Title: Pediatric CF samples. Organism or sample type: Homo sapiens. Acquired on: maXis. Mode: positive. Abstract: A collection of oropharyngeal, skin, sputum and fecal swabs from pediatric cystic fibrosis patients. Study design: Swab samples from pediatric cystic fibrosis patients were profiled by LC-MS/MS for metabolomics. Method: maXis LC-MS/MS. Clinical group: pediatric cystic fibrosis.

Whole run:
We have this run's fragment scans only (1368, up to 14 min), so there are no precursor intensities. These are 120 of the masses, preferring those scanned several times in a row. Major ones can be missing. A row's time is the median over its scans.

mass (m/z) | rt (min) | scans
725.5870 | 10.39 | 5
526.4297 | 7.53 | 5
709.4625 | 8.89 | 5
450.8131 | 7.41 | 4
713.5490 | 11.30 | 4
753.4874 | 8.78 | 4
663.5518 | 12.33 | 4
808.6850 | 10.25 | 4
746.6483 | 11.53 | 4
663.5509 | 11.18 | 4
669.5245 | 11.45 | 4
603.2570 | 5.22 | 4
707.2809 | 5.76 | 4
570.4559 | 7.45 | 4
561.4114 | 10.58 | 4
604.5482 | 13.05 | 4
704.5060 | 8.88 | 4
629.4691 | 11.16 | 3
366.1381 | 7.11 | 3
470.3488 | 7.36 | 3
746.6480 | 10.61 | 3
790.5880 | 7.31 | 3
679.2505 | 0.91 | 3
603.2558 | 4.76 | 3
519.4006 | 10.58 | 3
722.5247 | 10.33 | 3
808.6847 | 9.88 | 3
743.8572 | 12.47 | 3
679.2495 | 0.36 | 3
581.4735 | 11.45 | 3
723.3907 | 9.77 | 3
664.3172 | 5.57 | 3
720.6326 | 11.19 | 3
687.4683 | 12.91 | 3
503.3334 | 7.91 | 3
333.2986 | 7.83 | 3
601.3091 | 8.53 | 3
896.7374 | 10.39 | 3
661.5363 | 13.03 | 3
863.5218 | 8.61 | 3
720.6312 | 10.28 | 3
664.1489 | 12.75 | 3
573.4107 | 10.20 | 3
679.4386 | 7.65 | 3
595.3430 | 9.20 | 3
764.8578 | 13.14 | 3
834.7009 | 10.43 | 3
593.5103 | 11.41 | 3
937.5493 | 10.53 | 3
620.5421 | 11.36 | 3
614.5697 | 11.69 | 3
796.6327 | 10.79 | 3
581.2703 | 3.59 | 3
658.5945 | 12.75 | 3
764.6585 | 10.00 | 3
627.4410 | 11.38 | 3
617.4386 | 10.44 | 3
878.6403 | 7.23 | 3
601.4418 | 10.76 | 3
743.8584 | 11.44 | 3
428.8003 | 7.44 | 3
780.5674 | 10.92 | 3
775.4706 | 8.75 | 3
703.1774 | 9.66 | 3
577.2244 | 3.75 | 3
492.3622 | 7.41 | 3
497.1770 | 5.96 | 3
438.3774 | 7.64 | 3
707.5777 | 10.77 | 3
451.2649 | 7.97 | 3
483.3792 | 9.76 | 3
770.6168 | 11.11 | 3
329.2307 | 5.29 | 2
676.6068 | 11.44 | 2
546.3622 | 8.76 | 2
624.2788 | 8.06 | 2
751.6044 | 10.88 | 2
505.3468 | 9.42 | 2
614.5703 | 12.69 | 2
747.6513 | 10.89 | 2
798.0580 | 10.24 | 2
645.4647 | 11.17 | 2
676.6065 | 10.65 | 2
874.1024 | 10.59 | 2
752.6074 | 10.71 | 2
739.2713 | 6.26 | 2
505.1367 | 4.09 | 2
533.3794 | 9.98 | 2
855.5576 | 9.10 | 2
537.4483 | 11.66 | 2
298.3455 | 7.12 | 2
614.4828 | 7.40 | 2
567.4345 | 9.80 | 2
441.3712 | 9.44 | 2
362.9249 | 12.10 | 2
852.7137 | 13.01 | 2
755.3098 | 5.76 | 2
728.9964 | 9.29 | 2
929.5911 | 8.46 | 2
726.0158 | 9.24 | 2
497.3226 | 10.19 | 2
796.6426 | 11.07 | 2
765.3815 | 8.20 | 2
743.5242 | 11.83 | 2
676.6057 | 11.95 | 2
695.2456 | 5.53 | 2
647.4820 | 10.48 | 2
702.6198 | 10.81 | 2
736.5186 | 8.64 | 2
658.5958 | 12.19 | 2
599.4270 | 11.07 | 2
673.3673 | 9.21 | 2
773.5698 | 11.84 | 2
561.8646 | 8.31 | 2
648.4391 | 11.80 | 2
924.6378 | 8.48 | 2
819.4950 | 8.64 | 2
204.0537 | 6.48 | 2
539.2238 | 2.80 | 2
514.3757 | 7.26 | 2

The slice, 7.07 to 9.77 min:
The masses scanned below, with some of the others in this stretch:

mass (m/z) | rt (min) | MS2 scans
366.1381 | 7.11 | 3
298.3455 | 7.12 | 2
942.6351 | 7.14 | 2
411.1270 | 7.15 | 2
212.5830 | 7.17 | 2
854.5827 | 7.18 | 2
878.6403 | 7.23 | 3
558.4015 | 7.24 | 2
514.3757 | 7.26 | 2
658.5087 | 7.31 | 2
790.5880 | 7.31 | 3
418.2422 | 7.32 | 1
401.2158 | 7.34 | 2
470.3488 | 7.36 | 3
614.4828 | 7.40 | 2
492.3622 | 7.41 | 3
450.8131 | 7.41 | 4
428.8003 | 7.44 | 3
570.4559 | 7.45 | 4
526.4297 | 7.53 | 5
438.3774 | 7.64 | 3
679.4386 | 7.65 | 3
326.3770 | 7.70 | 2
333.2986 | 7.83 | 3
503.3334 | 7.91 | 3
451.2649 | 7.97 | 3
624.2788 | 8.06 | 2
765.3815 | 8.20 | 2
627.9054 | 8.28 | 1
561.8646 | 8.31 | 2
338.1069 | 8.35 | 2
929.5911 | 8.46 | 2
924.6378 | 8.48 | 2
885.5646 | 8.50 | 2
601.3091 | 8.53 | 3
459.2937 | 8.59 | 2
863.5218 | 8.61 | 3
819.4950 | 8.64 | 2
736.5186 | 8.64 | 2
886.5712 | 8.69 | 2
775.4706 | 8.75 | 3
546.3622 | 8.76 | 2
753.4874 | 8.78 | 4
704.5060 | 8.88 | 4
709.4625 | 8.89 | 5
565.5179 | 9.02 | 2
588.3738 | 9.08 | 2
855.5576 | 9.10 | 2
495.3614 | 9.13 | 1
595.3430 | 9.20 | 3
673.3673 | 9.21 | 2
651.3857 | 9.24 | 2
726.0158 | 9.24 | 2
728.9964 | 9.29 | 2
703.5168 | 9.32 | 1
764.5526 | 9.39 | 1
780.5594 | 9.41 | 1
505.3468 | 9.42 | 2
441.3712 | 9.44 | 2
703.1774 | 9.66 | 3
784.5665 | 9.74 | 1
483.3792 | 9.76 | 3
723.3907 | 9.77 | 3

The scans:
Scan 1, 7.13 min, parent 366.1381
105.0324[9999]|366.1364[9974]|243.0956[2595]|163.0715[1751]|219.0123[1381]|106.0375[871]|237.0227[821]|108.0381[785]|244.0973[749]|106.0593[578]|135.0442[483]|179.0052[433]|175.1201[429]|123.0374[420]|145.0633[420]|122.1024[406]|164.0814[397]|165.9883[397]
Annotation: Ion formula probably C14H24NO10+. Possibly formed in the source.
Annotated peaks:
366.1364 = precursor
237.0227 = C7H9O9+
219.0123 = C7H7O8+
135.0442 = C8H7O2+
105.0324 = C7H5O+

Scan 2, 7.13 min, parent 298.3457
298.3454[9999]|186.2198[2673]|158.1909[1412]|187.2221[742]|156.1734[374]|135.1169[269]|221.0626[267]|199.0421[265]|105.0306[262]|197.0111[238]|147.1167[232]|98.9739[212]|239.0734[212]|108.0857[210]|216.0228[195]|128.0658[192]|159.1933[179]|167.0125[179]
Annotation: The ion is C20H44N+. A better scan would help confirm this.

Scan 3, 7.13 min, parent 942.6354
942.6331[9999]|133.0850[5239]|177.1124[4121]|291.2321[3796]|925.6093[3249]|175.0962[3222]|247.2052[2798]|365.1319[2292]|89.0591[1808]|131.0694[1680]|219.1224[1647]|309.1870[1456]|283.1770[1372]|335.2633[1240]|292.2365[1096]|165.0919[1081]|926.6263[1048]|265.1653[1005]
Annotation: Ion formula probably C47H92NO17+.
Annotated peaks:
942.6331 = precursor
925.6093 = C47H89O17+ (NH3 lost)
365.1319 = C29H17+
291.2321 = C19H31O2+
283.1770 = C15H25NO4+•
265.1653 = C15H23NO3+•
247.2052 = C17H27O+
219.1224 = C10H19O5+
177.1124 = C8H17O4+
175.0962 = C8H15O4+
133.0850 = C6H13O3+
131.0694 = C6H11O3+
89.0591 = C4H9O2+

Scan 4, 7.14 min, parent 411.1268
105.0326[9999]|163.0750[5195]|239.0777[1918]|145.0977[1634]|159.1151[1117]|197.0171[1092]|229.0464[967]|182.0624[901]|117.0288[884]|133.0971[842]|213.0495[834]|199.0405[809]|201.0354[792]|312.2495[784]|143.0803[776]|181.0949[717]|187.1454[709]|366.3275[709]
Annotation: By mass alone: 143.0803 C6H11N2O2+. No confident formula. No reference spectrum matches.

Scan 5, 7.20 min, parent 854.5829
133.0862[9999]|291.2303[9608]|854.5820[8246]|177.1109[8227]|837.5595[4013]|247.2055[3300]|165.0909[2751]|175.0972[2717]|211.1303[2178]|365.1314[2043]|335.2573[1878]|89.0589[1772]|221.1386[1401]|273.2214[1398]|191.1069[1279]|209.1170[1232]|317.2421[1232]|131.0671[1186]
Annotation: C43H84NO15+; most likely C43H80O15 as [M+NH4]+. No structure assigned.
Possible structures for C43H80O15 [M+NH4]+ (probability):
CCCCCCCCCc1ccc(OCCOCCOCCOCCOCCOCCOCCOCCOCCOCCOCCOCCOCCOCCO)cc1, p=41%
CCCCCCC(C)(C)c1ccc(OCCOCCOCCOCCOCCOCCOCCOCCOCCOCCOCCOCCOCCOCCO)cc1, p=19%
something else, p=40%
Annotated peaks:
854.5820 = precursor
335.2573 = C21H35O3+
291.2303 = C19H31O2+
273.2214 = C19H29O+
247.2055 = C17H27O+
221.1386 = C10H21O5+
209.1170 = C12H17O3+
191.1069 = C12H15O2+
177.1109 = C8H17O4+
165.0909 = C10H13O2+
133.0862 = C6H13O3+
89.0589 = C4H9O2+

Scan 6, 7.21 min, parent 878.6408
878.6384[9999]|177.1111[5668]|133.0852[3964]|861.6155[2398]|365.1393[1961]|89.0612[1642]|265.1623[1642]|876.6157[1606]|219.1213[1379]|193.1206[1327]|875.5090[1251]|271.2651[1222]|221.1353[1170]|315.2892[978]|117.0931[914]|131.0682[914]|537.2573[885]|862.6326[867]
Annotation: Ion formula probably C43H92NO16+. A better scan would help confirm this.

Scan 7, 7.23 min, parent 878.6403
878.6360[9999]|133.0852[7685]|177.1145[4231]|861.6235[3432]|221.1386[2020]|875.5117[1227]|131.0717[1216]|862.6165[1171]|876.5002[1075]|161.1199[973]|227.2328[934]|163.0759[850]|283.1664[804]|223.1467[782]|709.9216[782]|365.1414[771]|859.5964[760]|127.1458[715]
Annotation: Ion formula probably C43H92NO16+.
Annotated peaks:
878.6360 = precursor
365.1414 = C15H25O10+
223.1467 = C17H19+
221.1386 = C10H21O5+
177.1145 = C11H15NO+•
163.0759 = C10H11O2+
161.1199 = C11H15N+•
133.0852 = C6H13O3+

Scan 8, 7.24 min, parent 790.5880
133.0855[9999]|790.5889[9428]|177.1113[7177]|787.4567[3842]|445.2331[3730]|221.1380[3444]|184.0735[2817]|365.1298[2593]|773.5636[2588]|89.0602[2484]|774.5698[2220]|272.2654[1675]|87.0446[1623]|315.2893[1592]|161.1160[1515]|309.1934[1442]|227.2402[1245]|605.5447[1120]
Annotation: Ion formula probably C39H84NO14+.
Possible structures for C39H80O14 [M+NH4]+ (probability):
CCCCCCCCCCCCCOCCOCCOCCOCCOCCOCCOCCOCCOCCOCCOCCOCCOCCO, p=27%
CC(C)CCCCCCCCCCOCCOCCOCCOCCOCCOCCOCCOCCOCCOCCOCCOCCOCCO, p=3%
something else, p=70%
Annotated peaks:
790.5889 = precursor
773.5636 = C39H81O14+ (NH3 lost)
315.2893 = C19H39O3+
309.1934 = C17H27NO4+•
221.1380 = C10H21O5+
177.1113 = C8H17O4+
161.1160 = C8H17O3+
133.0855 = C6H13O3+
89.0602 = C4H9O2+
87.0446 = C4H7O2+

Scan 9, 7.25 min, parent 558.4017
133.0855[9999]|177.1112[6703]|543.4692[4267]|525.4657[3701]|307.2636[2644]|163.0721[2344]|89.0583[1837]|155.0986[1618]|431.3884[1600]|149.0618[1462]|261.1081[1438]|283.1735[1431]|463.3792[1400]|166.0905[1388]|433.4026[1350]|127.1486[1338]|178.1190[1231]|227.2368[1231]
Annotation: By mass alone: 133.0855 C6H13O3+. No confident formula. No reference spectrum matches.

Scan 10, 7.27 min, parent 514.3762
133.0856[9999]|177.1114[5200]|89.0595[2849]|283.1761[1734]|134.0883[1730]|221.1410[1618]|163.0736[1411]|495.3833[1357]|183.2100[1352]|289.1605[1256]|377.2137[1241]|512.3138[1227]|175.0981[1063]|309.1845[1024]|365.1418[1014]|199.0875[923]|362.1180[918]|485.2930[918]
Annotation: By mass alone: 133.0856 C6H13O3+, 89.0595 C4H9O2+. No confident formula. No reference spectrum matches.

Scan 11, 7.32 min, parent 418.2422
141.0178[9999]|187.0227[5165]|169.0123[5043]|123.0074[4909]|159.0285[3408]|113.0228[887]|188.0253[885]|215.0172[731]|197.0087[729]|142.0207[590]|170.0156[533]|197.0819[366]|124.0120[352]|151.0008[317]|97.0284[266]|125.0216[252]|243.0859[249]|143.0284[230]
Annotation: C20H36NO8+; most likely C20H32O8 as [M+NH4]+. No structure assigned.
Annotated peaks:
215.0172 = C8H7O7+
187.0227 = C7H7O6+
169.0123 = C7H5O5+
159.0285 = C6H7O5+
141.0178 = C6H5O4+
113.0228 = C5H5O3+

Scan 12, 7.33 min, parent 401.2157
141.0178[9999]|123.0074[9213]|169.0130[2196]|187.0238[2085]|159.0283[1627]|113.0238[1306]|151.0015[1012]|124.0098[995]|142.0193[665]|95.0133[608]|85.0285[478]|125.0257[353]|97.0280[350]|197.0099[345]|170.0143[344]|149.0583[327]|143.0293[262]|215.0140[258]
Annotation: Comes out with scan 11, and together they fit one molecule, C20H32O8, as [M+NH4]+ there and [M+H]+ here. That would make the ion C20H33O8+.
Annotated peaks:
187.0238 = C7H7O6+
169.0130 = C7H5O5+
159.0283 = C6H7O5+
141.0178 = C6H5O4+
113.0238 = C5H5O3+
95.0133 = C5H3O2+
85.0285 = C4H5O2+

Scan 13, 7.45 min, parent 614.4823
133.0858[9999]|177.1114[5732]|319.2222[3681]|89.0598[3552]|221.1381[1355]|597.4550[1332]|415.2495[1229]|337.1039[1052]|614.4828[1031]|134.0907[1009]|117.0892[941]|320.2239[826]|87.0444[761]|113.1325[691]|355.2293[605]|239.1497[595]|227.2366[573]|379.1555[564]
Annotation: C31H68NO10+; most likely C31H64O10 as [M+NH4]+. No structure assigned.
Possible structures for C31H64O10 [M+NH4]+ (probability):
CCCCCCCCCCCCCOCCOCCOCCOCCOCCOCCOCCOCCOCCO, p=16%
CC(C)CCCCCCCCCCOCCOCCOCCOCCOCCOCCOCCOCCOCCO, p=5%
something else, p=79%
Annotated peaks:
614.4828 = precursor
597.4550 = C31H65O10+ (NH3 lost)
227.2366 = C15H31O+
221.1381 = C10H21O5+
177.1114 = C8H17O4+
133.0858 = C6H13O3+
113.1325 = C8H17+
89.0598 = C4H9O2+
87.0444 = C4H7O2+

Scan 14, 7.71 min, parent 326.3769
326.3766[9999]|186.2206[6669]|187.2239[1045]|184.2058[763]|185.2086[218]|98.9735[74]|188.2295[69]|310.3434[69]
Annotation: [M]+ of C22H48N: Didecyl-dimethylammonium, CCCCCCCCCC[N+](C)(C)CCCCCCCCCC, or an isomer much like it.
Annotated peaks:
326.3766 = precursor
186.2206 = C12H28N+
184.2058 = C12H26N+

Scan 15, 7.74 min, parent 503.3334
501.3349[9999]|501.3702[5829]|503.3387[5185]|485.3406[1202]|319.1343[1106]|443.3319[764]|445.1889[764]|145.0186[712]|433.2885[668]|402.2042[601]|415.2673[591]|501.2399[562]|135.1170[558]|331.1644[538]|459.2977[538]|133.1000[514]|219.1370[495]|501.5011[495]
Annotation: By mass alone: 135.1170 C10H15+, 133.1000 C10H13+. No confident formula. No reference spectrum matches.

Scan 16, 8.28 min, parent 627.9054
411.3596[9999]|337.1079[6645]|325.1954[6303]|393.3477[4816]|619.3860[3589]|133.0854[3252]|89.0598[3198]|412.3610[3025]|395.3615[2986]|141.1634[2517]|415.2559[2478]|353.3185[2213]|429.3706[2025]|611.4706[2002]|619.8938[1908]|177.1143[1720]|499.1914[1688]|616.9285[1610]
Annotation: By mass alone: 141.1634 C10H21+, 89.0598 C4H9O2+. No confident formula. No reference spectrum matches.

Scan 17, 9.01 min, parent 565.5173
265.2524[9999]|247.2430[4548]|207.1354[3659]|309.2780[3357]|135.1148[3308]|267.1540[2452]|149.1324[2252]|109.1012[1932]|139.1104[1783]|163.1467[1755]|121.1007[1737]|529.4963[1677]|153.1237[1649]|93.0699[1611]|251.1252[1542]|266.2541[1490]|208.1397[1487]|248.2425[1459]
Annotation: The ion is C36H69O4+.
Annotated peaks:
529.4963 = C36H65O2+ (2 H2O lost)
309.2780 = C20H37O2+
265.2524 = C18H33O+
163.1467 = C12H19+
149.1324 = C11H17+
139.1104 = C9H15O+
121.1007 = C9H13+
109.1012 = C8H13+
93.0699 = C7H9+

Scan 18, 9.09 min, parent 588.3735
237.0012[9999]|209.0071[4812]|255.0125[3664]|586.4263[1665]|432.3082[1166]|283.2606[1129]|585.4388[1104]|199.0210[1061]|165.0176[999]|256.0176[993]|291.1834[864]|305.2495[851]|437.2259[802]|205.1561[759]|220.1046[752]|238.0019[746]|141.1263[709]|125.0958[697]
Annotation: By mass alone: 125.0958 C8H13O+. No confident formula. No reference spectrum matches.

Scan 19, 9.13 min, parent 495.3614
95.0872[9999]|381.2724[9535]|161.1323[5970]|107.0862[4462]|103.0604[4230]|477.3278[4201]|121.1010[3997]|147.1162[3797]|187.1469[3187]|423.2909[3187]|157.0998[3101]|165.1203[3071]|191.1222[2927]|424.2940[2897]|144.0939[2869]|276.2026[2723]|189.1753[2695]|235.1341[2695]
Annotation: By mass alone: 161.1323 C12H17+, 147.1162 C11H15+, 121.1010 C9H13+. No confident formula. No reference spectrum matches.

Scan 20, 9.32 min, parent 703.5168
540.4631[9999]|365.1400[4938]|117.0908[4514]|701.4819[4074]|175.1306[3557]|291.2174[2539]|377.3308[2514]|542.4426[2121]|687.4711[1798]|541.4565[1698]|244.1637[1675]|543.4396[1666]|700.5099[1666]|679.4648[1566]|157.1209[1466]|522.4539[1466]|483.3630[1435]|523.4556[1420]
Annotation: Neutral losses: C6H12O6 to 523.4556. By mass alone: 117.0908 C6H13O2+. No confident formula. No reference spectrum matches.

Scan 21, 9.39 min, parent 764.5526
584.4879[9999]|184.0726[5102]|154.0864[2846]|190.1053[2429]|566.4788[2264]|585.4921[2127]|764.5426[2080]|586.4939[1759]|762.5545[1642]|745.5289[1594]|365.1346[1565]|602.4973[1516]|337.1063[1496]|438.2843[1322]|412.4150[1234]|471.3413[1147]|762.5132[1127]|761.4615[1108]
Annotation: Lipid: PC O-36:6 (C44H78NO7P, [M+H]+).
Annotated peaks:
471.3413 = C23H52O7P+
412.4150 = C26H54NO2+
184.0726 = C5H15NO4P+
154.0864 = C8H12NO2+

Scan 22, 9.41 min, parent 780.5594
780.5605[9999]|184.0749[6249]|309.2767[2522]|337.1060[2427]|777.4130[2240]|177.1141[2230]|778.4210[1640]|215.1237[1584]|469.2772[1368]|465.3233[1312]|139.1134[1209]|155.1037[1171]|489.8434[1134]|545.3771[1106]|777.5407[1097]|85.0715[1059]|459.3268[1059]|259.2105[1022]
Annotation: No confident formula. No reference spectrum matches.

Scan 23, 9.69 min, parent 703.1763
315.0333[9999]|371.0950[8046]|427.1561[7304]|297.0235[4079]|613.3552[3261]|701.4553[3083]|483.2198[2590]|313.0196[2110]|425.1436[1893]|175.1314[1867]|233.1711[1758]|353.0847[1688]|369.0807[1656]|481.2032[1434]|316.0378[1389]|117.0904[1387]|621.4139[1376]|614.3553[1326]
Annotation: Precursor ion composition C29H33F2N2O16+; no structure assigned.
Annotated peaks:
353.0847 = C16H17O9+
233.1711 = C13H23F2O+
175.1314 = C9H19O3+
117.0904 = C6H13O2+

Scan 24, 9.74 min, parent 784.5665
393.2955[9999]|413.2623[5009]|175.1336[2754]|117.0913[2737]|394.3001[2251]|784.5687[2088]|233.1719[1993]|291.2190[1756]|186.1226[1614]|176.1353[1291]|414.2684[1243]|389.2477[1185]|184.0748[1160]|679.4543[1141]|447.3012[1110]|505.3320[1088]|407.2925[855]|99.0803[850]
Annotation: By mass alone: 117.0913 C6H13O2+, 99.0803 C6H11O+. No confident formula. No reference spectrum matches.

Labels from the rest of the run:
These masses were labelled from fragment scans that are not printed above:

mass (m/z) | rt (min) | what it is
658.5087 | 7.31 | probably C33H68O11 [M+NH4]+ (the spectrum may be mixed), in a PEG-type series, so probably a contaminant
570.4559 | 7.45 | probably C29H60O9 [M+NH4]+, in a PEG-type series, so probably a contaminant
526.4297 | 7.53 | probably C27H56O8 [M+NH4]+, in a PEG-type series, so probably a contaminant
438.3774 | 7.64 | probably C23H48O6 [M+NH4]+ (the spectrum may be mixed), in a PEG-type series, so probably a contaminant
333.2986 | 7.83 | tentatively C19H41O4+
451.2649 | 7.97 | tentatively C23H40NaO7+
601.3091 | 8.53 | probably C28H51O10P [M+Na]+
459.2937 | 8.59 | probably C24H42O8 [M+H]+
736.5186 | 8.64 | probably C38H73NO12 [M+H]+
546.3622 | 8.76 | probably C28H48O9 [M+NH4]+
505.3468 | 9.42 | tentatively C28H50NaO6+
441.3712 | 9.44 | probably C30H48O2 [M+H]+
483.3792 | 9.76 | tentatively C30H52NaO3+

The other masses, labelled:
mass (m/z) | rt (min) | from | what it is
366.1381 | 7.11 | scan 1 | tentatively C14H24NO10+
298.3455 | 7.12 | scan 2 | probably C20H44N+
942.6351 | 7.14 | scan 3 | tentatively C47H92NO17+
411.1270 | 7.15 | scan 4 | unlabelled
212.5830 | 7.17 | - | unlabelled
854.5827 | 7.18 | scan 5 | probably C43H80O15 [M+NH4]+
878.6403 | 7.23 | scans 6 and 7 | tentatively C43H92NO16+
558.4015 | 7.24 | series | likely an ethoxylated polymer, in a series 44.026 Da apart in neutral mass
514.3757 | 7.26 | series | likely an ethoxylated polymer, in a series 44.026 Da apart in neutral mass
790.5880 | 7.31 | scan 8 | tentatively C39H84NO14+
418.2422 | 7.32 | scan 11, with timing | probably [M+NH4]+ of the molecule that gives 401.2158 (C20H32O8)
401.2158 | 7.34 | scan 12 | probably C20H32O8 [M+H]+
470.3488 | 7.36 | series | likely an ethoxylated polymer, in a series 44.026 Da apart in neutral mass
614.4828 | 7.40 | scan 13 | probably C31H64O10 [M+NH4]+, in a PEG-type series, so probably a contaminant
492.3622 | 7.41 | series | likely an ethoxylated polymer, in a series 44.026 Da apart in neutral mass
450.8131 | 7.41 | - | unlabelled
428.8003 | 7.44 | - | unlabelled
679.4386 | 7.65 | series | likely an ethoxylated polymer, in a series 44.026 Da apart in neutral mass
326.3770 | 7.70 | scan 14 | Didecyl-dimethylammonium or an isomer, C22H48N [M]+, usually a lab contaminant
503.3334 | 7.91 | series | likely an ethoxylated polymer, in a series 44.026 Da apart in neutral mass
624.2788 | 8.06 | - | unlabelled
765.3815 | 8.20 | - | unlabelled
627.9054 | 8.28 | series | likely an ethoxylated polymer, in a series 44.026 Da apart in neutral mass
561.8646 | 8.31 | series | likely an ethoxylated polymer, in a series 44.026 Da apart in neutral mass
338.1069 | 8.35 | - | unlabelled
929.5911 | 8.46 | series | likely an ethoxylated polymer, in a series 44.026 Da apart in neutral mass
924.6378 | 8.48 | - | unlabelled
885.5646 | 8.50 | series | likely an ethoxylated polymer, in a series 44.026 Da apart in neutral mass
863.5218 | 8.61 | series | likely an ethoxylated polymer, in a series 44.026 Da apart in neutral mass
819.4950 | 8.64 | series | likely an ethoxylated polymer, in a series 44.026 Da apart in neutral mass
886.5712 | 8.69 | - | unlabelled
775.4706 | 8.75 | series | likely an ethoxylated polymer, in a series 44.026 Da apart in neutral mass
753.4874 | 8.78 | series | likely an ethoxylated polymer, in a series 44.026 Da apart in neutral mass
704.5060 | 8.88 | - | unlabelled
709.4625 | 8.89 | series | likely an ethoxylated polymer, in a series 44.026 Da apart in neutral mass
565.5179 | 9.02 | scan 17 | C36H69O4+
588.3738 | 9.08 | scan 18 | unlabelled
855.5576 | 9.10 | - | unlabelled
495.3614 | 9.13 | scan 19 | unlabelled
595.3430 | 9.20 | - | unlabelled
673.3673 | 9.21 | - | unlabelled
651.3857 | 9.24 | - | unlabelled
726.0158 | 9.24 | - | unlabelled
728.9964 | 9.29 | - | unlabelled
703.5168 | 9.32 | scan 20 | unlabelled
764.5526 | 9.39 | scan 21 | PC O-36:6, C44H78NO7P [M+H]+
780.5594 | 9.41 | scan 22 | unlabelled
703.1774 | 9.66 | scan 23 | C29H33F2N2O16+
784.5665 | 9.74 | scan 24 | unlabelled
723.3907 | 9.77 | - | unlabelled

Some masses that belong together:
- At 7.34 min, 2 masses probably come from one molecule, C20H32O8: 401.2158 [M+H]+ and 418.2422 [M+NH4]+.